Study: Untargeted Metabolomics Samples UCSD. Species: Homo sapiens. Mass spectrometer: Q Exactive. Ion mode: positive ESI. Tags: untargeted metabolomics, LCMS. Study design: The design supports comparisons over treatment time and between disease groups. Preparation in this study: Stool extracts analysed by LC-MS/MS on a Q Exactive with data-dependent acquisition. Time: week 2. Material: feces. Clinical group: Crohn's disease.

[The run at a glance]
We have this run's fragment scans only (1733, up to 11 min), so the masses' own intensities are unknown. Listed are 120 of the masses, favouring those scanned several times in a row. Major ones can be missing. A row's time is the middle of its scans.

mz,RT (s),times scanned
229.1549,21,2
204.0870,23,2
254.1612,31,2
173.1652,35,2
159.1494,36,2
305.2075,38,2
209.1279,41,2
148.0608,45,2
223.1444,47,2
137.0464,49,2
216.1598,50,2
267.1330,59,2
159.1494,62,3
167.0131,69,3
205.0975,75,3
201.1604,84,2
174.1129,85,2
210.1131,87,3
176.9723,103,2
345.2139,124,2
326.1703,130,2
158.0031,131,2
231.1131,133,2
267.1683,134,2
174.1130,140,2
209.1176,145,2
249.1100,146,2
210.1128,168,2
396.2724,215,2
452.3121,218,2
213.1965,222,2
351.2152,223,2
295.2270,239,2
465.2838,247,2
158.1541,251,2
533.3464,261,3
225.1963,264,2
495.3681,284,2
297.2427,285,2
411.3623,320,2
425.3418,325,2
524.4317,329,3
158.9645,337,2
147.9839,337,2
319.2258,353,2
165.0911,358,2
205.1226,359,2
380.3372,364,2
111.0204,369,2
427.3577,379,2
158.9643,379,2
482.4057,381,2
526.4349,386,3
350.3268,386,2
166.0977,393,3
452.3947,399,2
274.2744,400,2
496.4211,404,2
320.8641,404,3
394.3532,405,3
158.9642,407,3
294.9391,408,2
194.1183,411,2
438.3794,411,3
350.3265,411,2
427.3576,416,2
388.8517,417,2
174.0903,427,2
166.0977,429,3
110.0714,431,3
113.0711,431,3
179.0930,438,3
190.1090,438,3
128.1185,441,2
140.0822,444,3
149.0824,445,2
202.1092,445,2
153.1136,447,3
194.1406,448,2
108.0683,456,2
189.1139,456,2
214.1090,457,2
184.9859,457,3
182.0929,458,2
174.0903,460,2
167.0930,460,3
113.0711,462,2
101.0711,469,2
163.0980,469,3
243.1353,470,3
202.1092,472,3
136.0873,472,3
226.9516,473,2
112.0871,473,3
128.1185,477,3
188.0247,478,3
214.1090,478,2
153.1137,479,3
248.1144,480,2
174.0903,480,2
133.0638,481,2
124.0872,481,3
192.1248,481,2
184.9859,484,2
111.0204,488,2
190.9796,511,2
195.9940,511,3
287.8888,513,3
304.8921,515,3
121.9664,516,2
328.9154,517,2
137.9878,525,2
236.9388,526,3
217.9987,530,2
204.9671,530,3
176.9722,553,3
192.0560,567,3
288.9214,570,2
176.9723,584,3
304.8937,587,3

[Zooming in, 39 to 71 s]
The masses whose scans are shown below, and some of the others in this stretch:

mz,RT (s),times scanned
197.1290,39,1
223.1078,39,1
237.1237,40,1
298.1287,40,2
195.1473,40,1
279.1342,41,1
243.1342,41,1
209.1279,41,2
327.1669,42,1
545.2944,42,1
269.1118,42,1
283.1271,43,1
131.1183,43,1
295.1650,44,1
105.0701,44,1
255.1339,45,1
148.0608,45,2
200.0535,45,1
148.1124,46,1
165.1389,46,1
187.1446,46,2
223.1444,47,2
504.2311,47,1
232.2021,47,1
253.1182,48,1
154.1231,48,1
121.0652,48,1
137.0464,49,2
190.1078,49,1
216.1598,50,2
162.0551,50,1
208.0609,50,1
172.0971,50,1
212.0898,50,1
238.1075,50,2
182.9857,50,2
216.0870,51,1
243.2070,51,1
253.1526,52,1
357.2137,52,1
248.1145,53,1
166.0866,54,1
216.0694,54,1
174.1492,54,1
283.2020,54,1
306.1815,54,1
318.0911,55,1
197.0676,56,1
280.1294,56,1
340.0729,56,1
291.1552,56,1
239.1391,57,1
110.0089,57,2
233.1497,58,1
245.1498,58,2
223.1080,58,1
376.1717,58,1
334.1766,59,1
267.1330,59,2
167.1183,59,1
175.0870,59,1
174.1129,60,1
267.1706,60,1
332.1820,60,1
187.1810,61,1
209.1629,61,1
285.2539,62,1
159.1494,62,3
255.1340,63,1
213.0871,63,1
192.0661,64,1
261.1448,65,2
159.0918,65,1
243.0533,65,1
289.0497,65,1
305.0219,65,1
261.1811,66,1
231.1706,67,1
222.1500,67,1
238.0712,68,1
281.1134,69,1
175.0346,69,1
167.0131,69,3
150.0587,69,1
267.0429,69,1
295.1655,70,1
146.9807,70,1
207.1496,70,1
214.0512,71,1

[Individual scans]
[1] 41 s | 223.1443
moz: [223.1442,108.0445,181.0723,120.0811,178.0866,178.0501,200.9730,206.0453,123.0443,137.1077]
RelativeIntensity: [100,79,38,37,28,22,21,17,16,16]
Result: Ion formula C12H19N2O2+; adduct and structure open. This scan alone may not settle the call.

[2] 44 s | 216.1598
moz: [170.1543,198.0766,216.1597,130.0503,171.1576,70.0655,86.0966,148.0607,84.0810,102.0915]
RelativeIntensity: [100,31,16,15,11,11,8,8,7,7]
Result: C11H22NO3+; most likely C11H21NO3 as [M+H]+. No structure assigned. Estimated probability 0.91. Class: Carboxylic acids and derivatives.
Fragment ions: 70.0655 C4H8N+; 84.0810 C5H10N+; 86.0966 C5H12N+; 102.0915 C5H12NO+; 130.0503 C5H8NO3+; 170.1543 C10H20NO+; 216.1597 C11H22NO3+ precursor

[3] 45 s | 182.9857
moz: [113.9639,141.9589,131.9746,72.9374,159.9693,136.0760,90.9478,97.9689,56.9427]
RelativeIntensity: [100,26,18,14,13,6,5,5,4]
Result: Likely inorganic or metal-containing ion. Estimated probability 0.80.

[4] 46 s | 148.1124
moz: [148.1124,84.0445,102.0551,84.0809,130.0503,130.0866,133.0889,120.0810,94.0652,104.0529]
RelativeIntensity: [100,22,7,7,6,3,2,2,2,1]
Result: Ion formula C10H14N+; adduct and structure open. Possibly formed in the source.

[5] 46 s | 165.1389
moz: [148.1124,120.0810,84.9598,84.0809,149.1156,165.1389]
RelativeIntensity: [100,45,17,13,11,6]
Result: Ion formula C10H17N2+; adduct and structure open. Estimated probability 1.00.
Fragment ions: 84.0809 C5H10N+; 120.0810 C8H10N+; 148.1124 C10H14N+; 165.1389 C10H17N2+ precursor

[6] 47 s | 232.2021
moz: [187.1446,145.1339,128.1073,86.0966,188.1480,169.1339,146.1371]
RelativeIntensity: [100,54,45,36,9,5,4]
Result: C11H26N3O2+; most likely C11H22N2O2 as [M+NH4]+. No structure assigned. Estimated probability 0.90. Class: Carboxylic acids and derivatives.
Fragment ions: 86.0966 C5H12N+; 128.1073 C7H14NO+; 145.1339 C7H17N2O+; 169.1339 C9H17N2O+; 187.1446 C9H19N2O2+

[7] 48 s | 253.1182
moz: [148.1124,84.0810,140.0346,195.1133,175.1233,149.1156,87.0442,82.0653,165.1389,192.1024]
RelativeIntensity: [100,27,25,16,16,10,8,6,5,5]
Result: Best ion formula, uncertain: C12H17N2O4+. Estimated probability 0.76.
Fragment ions: 82.0653 C5H8N+; 84.0810 C5H10N+; 87.0442 C4H7O2+; 140.0346 C6H6NO3+; 148.1124 C10H14N+; 165.1389 C10H17N2+; 175.1233 C11H15N2+; 192.1024 C11H14NO2+; 195.1133 C10H15N2O2+

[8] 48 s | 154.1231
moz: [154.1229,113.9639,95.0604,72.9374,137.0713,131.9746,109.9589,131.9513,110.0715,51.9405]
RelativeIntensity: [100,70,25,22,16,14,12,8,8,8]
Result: Likely inorganic or metal-containing ion. Estimated probability 0.80.

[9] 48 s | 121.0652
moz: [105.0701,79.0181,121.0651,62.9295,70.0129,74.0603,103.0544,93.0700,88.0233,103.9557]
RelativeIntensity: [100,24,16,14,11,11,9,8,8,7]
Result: Ion formula C8H9O+; adduct and structure open. Possibly formed in the source.

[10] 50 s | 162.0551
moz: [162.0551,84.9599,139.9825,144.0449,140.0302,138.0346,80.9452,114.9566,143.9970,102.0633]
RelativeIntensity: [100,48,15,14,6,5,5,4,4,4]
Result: Ion formula C9H8NO2+; adduct and structure open. Possibly formed in the source.

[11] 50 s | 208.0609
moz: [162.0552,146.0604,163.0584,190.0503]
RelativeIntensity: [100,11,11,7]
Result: C10H10NO4+; most likely C10H9NO4 as [M+H]+. No structure assigned. Estimated probability 0.90.
Fragment ions: 146.0604 C9H8NO+; 162.0552 C9H8NO2+; 190.0503 C10H8NO3+

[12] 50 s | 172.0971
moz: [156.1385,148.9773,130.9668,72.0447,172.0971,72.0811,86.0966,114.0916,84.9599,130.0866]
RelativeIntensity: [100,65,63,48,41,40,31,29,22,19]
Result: C8H14NO3+; most likely C8H13NO3 as [M+H]+. No structure assigned. Some main peaks are unassigned, so the spectrum may be mixed.

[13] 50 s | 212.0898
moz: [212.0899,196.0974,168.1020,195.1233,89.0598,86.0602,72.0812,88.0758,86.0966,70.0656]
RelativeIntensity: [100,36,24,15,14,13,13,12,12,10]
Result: Ion formula C8H15NNaO4+; adduct and structure open. Another ion of the same compound would help confirm this.

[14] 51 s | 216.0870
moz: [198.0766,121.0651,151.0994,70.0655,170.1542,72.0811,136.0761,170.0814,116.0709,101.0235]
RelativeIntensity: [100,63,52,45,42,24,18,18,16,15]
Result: [M+H]+ of C9H13NO5, probably Succinyl-L-proline, O=C(O)CCC(=O)N1CCCC1C(=O)O. Estimated probability 0.77. Class: Carboxylic acids and derivatives.
Ranked candidates for C9H13NO5 [M+H]+: Succinyl-L-proline, O=C(O)CCC(=O)N1CCCC1C(=O)O 77%; none of these 23%
Fragment ions: 70.0655 C4H8N+ pyrrolinium (proline/pyrrolidine immonium); 72.0811 C4H10N+; 101.0235 C4H5O3+; 116.0709 C5H10NO2+; 121.0651 C8H9O+; 136.0761 C8H10NO+; 170.0814 C8H12NO3+; 198.0766 C9H12NO4+

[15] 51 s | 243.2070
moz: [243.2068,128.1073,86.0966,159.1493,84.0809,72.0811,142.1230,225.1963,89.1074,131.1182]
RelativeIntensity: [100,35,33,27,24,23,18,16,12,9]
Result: C13H27N2O2+; most likely C13H26N2O2 as [M+H]+. No structure assigned. Estimated probability 0.83.
Ranked candidates for C13H26N2O2 [M+H]+: CCCCC(=O)NCCCCCNC(=O)CC (in silico) 13%; N1-acetyl-N7-n-hexanoyl cadaverine, CCCCCC(=O)NCCCCCNC(C)=O 5%; CCC(=O)NCCCCCNC(=O)CC(C)C (in silico) 3%; none of these 79%
Fragment ions: 72.0811 C4H10N+; 84.0809 C5H10N+; 86.0966 C5H12N+; 89.1074 C4H13N2+; 128.1073 C7H14NO+; 131.1182 C6H15N2O+; 142.1230 C8H16NO+; 159.1493 C8H19N2O+; 225.1963 C13H25N2O+; 243.2068 C13H27N2O2+ precursor

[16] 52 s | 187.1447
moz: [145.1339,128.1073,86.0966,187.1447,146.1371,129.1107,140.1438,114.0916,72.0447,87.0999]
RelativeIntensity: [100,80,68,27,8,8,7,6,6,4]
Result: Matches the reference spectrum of N-(5-acetamidopentyl)acetamide. Formula C9H18N2O2, ion [M+H]+, structure CC(=O)NCCCCCNC(C)=O. (Organic acids and derivatives / Carboxylic acids and derivatives).
Fragment ions: 72.0447 C3H6NO+; 86.0966 C5H12N+; 114.0916 C6H12NO+; 128.1073 C7H14NO+; 145.1339 C7H17N2O+; 187.1447 C9H19N2O2+ precursor

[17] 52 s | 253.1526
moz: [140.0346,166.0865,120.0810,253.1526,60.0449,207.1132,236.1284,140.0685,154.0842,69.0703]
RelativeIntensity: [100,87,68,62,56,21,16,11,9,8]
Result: C11H22N2NaO3+; most likely C11H22N2O3 as [M+Na]+. No structure assigned. Estimated probability 0.71. Class: Carboxylic acids and derivatives.
Fragment ions: 60.0449 C2H6NO+; 69.0703 C5H9+; 120.0810 C8H10N+; 140.0685 C5H11NNaO2+; 154.0842 C6H13NNaO2+; 166.0865 C9H12NO2+; 253.1526 C11H22N2NaO3+ precursor

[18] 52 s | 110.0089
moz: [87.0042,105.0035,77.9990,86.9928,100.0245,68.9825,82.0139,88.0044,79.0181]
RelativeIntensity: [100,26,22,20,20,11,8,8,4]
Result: Likely magnesium adduct ion: MgC3H4NO2+. Estimated probability 0.94.

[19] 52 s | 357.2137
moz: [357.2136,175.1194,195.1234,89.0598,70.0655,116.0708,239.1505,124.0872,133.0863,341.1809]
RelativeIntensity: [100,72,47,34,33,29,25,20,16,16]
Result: C16H29N4O5+; most likely C16H28N4O5 as [M+H]+. No structure assigned. Estimated probability 0.92. Class: Carboxylic acids and derivatives.
Fragment ions: 70.0655 C4H8N+; 89.0598 C4H9O2+; 116.0708 C5H10NO2+; 124.0872 C6H10N3+; 133.0863 C6H13O3+; 175.1194 C6H15N4O2+; 195.1234 C8H19O5+; 239.1505 C11H19N4O2+; 357.2136 C16H29N4O5+ precursor

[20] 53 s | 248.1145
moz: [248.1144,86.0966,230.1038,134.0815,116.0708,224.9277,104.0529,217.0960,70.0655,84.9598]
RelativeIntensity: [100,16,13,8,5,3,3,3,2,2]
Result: Tentatively Methionylproline, CSCCC(N)C(=O)N1CCCC1C(=O)O or a related isomer (C10H18N2O3S, [M+H]+). What was isolated is the M+1 isotope of that ion. Estimated probability 0.57.

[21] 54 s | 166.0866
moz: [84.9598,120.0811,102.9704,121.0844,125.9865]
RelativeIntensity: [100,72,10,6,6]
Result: [M+H]+ of C9H11NO2, probably Phenylalanine, NC(Cc1ccccc1)C(=O)O. Some main peaks are unassigned, so the spectrum may be mixed.

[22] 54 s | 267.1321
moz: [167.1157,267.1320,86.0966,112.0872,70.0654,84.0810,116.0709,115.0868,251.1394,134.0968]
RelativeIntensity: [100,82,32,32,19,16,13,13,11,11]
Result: C11H20N2NaO4+; most likely C11H20N2O4 as [M+Na]+. No structure assigned. Estimated probability 0.92. Class: Carboxylic acids and derivatives. Another ion of the same compound would help confirm this.
Fragment ions: 70.0654 C4H8N+; 84.0810 C5H10N+; 86.0966 C5H12N+; 115.0868 C5H11N2O+; 116.0709 C5H10NO2+; 134.0968 C9H12N+; 167.1157 C7H16N2NaO+; 267.1320 C11H20N2NaO4+ precursor

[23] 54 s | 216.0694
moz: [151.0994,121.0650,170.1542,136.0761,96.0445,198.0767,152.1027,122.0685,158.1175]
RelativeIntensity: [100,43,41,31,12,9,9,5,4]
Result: C9H14NO3S+; most likely C9H13NO3S as [M+H]+. No structure assigned. Estimated probability 0.80.
Ranked candidates for C9H13NO3S [M+H]+: (4-methoxy-3,5-dimethyl-2-pyridinyl)methanesulfinic acid, COc1c(C)cnc(CS(=O)O)c1C 10%; none of these 90%
Fragment ions: 96.0445 C5H6NO+; 121.0650 C8H9O+; 136.0761 C8H10NO+; 151.0994 C9H13NO+•

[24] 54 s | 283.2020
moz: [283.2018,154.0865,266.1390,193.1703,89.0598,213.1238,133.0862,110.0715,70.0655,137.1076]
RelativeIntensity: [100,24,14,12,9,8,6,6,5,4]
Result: Low-mass fragments fit 154.0865 C8H12NO2+, 137.1076 C8H13N2+, 133.0862 C6H13O3+, 89.0598 C4H9O2+, 70.0655 C4H8N+.

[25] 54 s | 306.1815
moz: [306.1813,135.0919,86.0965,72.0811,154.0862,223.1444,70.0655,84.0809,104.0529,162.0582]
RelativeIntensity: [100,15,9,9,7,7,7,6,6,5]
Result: Best ion formula, uncertain: C16H24N3O3+. Estimated probability 0.55.
Fragment ions: 70.0655 C4H8N+; 72.0811 C4H10N+; 84.0809 C5H10N+; 86.0965 C5H12N+; 135.0919 C8H11N2+; 154.0862 C8H12NO2+; 223.1444 C12H19N2O2+; 306.1813 C16H24N3O3+ precursor

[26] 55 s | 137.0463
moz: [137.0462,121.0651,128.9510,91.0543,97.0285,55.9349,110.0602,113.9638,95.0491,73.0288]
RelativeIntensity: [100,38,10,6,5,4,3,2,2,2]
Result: Best ion formula, uncertain: C5H5N4O+.

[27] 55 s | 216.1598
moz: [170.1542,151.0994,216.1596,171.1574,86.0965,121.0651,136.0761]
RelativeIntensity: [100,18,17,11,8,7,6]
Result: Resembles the [M+H]+ spectrum of a known compound (CCC(C)C(NCC(C)O)C(=O)O, m/z 190.1438); the precursor differs by +C2H2. Formula C11H21NO3, [M+H]+. The formula is firmer than the structure.
Fragment ions: 86.0965 C5H12N+; 170.1542 C10H20NO+; 216.1596 C11H22NO3+ precursor

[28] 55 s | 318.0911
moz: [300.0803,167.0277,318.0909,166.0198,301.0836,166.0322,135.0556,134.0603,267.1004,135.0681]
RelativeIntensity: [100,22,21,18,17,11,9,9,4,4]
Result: C15H16N3O3S+; most likely C15H15N3O3S as [M+H]+. No structure assigned. Estimated probability 0.86. Class: Benzimidazoles.
Ranked candidates for C15H15N3O3S [M+H]+: Cc1c(CSc2nc3ccc(O)cc3[nH]2)[nH]cc(CO)c1=O (in silico) 10%; none of these 90%
Fragment ions: 134.0603 C8H8NO+; 135.0556 C7H7N2O+; 166.0198 C7H6N2OS+•; 166.0322 C8H8NOS+; 167.0277 C7H7N2OS+; 300.0803 C15H14N3O2S+; 318.0909 C15H16N3O3S+ precursor

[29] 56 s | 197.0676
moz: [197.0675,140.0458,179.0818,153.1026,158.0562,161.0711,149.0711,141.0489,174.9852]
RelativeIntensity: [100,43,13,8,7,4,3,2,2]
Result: C7H9N4O3+; most likely C7H8N4O3 as [M+H]+. No structure assigned. Estimated probability 0.96.
Ranked candidates for C7H8N4O3 [M+H]+: 1,7-dimethyluric acid, Cn1c(=O)[nH]c2[nH]c(=O)n(C)c2c1=O 28%; 1,9-dimethyluric acid, Cn1c(=O)[nH]c2c([nH]c(=O)n2C)c1=O 4%; 1,3-dimethyluric acid, Cn1c(=O)c2[nH]c(=O)[nH]c2n(C)c1=O 4%; none of these 64%
Fragment ions: 140.0458 C5H6N3O2+; 158.0562 C5H8N3O3+; 197.0675 C7H9N4O3+ precursor

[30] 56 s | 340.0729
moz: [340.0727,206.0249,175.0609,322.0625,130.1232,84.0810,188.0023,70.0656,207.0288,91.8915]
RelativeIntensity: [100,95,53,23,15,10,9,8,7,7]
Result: Appears at about the same time as scan 28, and together they fit one molecule, C15H15N3O3S, as [M+H]+ there and [M+Na]+ here. That would make the ion C15H15N3NaO3S+.
Fragment ions: 70.0656 C4H8N+; 84.0810 C5H10N+; 175.0609 C8H10NNaO2+•; 322.0625 C15H13N3NaO2S+; 340.0727 C15H15N3NaO3S+ precursor

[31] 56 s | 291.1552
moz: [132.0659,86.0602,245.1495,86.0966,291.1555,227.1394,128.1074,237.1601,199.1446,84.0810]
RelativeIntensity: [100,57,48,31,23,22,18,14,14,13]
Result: C12H23N2O6+; most likely C12H22N2O6 as [M+H]+. No structure assigned. Estimated probability 0.96. Class: Carboxylic acids and derivatives.
Fragment ions: 84.0810 C5H10N+; 86.0602 C4H8NO+; 86.0966 C5H12N+; 128.1074 C7H14NO+; 132.0659 C5H10NO3+; 199.1446 C10H19N2O2+; 227.1394 C11H19N2O3+; 245.1495 C11H21N2O4+; 291.1555 C12H23N2O6+ precursor

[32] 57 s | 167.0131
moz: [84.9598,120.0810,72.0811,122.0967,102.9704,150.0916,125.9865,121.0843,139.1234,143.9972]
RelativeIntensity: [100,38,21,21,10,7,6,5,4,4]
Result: Likely calcium adduct ion: CaC5H7N2O2+. Estimated probability 0.86.

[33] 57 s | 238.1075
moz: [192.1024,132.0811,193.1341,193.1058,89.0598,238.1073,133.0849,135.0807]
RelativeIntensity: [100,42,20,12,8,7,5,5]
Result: C12H16NO4+; most likely C12H15NO4 as [M+H]+. No structure assigned. Estimated probability 0.99. Class: Carboxylic acids and derivatives.
Fragment ions: 89.0598 C4H9O2+; 132.0811 C9H10N+; 135.0807 C9H11O+; 192.1024 C11H14NO2+; 238.1073 C12H16NO4+ precursor

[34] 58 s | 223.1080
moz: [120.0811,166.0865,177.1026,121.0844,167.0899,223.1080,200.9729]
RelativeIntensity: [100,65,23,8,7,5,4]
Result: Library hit: Glycyl-L-phenylalanine; C11H14N2O3; [M+H]+; NCC(=O)NC(Cc1ccccc1)C(=O)O. (Carboxylic acids and derivatives).
Fragment ions: 120.0811 C8H10N+ phenylalanine immonium; 166.0865 C9H12NO2+; 177.1026 C10H13N2O+; 223.1080 C11H15N2O3+ precursor

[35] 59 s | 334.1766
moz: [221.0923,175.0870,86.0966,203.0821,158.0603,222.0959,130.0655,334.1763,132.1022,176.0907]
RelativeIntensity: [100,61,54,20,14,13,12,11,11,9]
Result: C17H24N3O4+; most likely C17H23N3O4 as [M+H]+. No structure assigned. Estimated probability 0.95.
Ranked candidates for C17H23N3O4 [M+H]+: CC(C)CC(N)C(=O)NC(CC1C(=O)Nc2ccccc21)C(=O)O (in silico) 11%; none of these 89%
Fragment ions: 86.0966 C5H12N+; 130.0655 C9H8N+; 132.1022 C6H14NO2+; 158.0603 C10H8NO+; 175.0870 C10H11N2O+; 203.0821 C11H11N2O2+; 221.0923 C11H13N2O3+; 334.1763 C17H24N3O4+ precursor

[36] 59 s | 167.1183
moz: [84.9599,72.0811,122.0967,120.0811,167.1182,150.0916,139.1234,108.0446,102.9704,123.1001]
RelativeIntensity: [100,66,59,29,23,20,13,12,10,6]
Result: Best ion formula, uncertain: C9H15N2O+. Estimated probability 0.82.
Ranked candidates for C9H14N2O [M+H]+: NCCCCn1cccc1C=O (in silico) 15%; none of these 85%
Fragment ions: 72.0811 C4H10N+; 108.0446 C6H6NO+; 120.0811 C8H10N+; 122.0967 C8H12N+; 139.1234 C8H15N2+; 150.0916 C9H12NO+; 167.1182 C9H15N2O+ precursor

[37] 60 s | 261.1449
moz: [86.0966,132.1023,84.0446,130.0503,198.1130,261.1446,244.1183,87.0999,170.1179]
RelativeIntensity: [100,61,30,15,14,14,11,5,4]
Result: C11H20N2O5, seen as [M+H]+. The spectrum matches gamma-Glutamylleucine, CC(C)CC(NC(=O)CCC(N)C(=O)O)C(=O)O (MSI level 2). Isomers are not excluded. Class: Organic acids and derivatives / Carboxylic acids and derivatives.
Fragment ions: 84.0446 C4H6NO+; 86.0966 C5H12N+; 130.0503 C5H8NO3+; 132.1023 C6H14NO2+; 170.1179 C9H16NO2+; 198.1130 C10H16NO3+; 244.1183 C11H18NO5+; 261.1446 C11H21N2O5+ precursor

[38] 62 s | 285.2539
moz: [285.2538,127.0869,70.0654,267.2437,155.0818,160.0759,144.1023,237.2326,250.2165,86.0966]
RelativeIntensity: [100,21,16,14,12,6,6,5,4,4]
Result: Best ion formula, uncertain: C16H33N2O2+. Estimated probability 0.84.
Fragment ions: 70.0654 C4H8N+; 86.0966 C5H12N+; 127.0869 C6H11N2O+; 144.1023 C7H14NO2+; 237.2326 C15H29N2+; 250.2165 C16H28NO+; 267.2437 C16H31N2O+; 285.2538 C16H33N2O2+ precursor

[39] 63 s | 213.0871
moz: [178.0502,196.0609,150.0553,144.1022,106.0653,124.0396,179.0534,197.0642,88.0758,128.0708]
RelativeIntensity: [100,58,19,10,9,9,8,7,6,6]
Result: Ion formula C9H13N2O4+; adduct and structure open. Estimated probability 1.00.
Fragment ions: 88.0758 C4H10NO+; 106.0653 C7H8N+; 124.0396 C6H6NO2+; 128.0708 C6H10NO2+; 150.0553 C8H8NO2+; 178.0502 C9H8NO3+; 196.0609 C9H10NO4+

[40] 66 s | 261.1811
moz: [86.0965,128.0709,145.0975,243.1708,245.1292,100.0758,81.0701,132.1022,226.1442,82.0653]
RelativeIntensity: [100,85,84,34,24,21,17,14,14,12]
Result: C12H25N2O4+; most likely C12H24N2O4 as [M+H]+. No structure assigned. Estimated probability 0.83. Class: Carboxylic acids and derivatives.
Fragment ions: 81.0701 C6H9+; 82.0653 C5H8N+; 86.0965 C5H12N+; 100.0758 C5H10NO+; 128.0709 C6H10NO2+; 132.1022 C6H14NO2+; 145.0975 C6H13N2O2+; 226.1442 C12H20NO3+; 243.1708 C12H23N2O3+

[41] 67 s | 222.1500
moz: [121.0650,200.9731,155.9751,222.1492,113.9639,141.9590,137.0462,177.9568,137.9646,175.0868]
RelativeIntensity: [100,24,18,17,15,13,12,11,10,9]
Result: Low-mass fragments fit 121.0650 C8H9O+.

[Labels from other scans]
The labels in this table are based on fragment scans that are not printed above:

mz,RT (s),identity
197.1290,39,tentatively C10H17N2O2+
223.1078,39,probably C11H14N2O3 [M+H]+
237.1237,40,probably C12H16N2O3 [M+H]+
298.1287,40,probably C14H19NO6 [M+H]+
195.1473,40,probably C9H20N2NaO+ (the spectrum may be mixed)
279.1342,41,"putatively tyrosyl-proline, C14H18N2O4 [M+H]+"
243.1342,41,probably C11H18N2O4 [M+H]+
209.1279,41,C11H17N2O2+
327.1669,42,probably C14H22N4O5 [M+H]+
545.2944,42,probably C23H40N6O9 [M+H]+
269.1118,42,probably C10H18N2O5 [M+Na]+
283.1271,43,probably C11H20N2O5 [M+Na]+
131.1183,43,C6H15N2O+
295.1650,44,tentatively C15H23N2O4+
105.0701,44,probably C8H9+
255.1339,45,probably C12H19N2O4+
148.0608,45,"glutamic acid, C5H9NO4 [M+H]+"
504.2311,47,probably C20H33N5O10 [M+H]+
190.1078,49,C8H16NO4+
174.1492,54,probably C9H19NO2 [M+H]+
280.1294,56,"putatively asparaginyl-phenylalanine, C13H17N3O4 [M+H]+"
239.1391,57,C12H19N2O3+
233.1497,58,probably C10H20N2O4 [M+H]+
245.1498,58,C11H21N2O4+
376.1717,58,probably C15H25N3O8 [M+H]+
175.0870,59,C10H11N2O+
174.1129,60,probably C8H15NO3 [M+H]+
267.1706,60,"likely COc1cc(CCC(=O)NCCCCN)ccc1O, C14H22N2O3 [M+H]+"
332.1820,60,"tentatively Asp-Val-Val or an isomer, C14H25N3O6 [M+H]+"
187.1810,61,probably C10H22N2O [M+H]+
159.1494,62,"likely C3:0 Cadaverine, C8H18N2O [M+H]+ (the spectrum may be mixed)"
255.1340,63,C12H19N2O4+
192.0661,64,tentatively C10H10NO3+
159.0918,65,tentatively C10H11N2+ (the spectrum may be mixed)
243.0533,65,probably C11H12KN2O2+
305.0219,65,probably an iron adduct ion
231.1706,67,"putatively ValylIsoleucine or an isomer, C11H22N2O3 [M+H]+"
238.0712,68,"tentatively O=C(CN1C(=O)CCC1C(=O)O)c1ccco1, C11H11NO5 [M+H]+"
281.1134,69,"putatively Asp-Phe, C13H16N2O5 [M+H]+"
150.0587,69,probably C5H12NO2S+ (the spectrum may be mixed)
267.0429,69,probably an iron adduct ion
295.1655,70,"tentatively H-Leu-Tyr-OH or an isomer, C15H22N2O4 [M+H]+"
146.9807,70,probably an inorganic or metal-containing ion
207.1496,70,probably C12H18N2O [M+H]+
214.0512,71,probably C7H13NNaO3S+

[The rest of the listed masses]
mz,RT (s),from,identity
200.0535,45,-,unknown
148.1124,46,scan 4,probably C10H14N+
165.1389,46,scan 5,C10H17N2+
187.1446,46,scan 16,"putatively N-(5-acetamidopentyl)acetamide, C9H18N2O2 [M+H]+"
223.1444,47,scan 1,probably C12H19N2O2+
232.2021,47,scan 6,probably C11H22N2O2 [M+NH4]+
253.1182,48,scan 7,tentatively C12H17N2O4+
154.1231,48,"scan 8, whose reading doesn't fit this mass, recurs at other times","unknown (perhaps background, or a peak's tail)"
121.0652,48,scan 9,probably C8H9O+
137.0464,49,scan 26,tentatively C5H5N4O+
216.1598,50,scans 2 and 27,probably C11H21NO3 [M+H]+
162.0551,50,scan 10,probably C9H8NO2+
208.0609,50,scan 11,probably C10H9NO4 [M+H]+
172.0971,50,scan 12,probably C8H13NO3 [M+H]+ (the spectrum may be mixed)
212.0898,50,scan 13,probably C8H15NNaO4+
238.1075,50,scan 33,probably C12H15NO4 [M+H]+
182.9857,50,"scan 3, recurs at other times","probably an inorganic or metal-containing ion (perhaps background, or a peak's tail)"
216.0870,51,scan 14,"likely Succinyl-L-proline, C9H13NO5 [M+H]+"
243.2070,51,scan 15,probably C13H26N2O2 [M+H]+
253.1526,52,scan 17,probably C11H22N2O3 [M+Na]+
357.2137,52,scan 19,probably C16H28N4O5 [M+H]+
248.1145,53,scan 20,perhaps an isotope peak of C10H19N2O3S+
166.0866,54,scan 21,"likely Phenylalanine, C9H11NO2 [M+H]+ (the spectrum may be mixed)"
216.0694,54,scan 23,probably C9H13NO3S [M+H]+
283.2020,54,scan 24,unknown
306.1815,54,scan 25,tentatively C16H24N3O3+
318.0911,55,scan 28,probably C15H15N3O3S [M+H]+
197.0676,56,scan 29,probably C7H8N4O3 [M+H]+
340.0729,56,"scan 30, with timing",probably [M+Na]+ of the molecule that gives 318.0911 (C15H15N3O3S)
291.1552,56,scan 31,probably C12H22N2O6 [M+H]+
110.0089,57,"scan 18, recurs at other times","probably a magnesium adduct ion (perhaps background, or a peak's tail)"
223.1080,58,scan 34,"putatively Glycyl-L-phenylalanine, C11H14N2O3 [M+H]+"
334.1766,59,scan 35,probably C17H23N3O4 [M+H]+
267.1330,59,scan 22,probably C11H20N2O4 [M+Na]+
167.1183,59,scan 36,tentatively C9H15N2O+
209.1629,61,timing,probably [M+Na]+ of the molecule that gives 187.1810 (C10H22N2O)
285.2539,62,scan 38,tentatively C16H33N2O2+
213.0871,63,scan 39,C9H13N2O4+
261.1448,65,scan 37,"putatively gamma-Glutamylleucine or an isomer, C11H20N2O5 [M+H]+"
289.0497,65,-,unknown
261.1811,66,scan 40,probably C12H24N2O4 [M+H]+
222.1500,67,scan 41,unknown
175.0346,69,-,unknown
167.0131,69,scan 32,probably a calcium adduct ion

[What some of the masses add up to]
- At 55 s, 2 masses probably come from one molecule, C15H15N3O3S: 318.0911 [M+H]+ and 340.0729 [M+Na]+.
- At 61 s, 2 masses probably come from one molecule, C10H22N2O: 187.1810 [M+H]+ and 209.1629 [M+Na]+.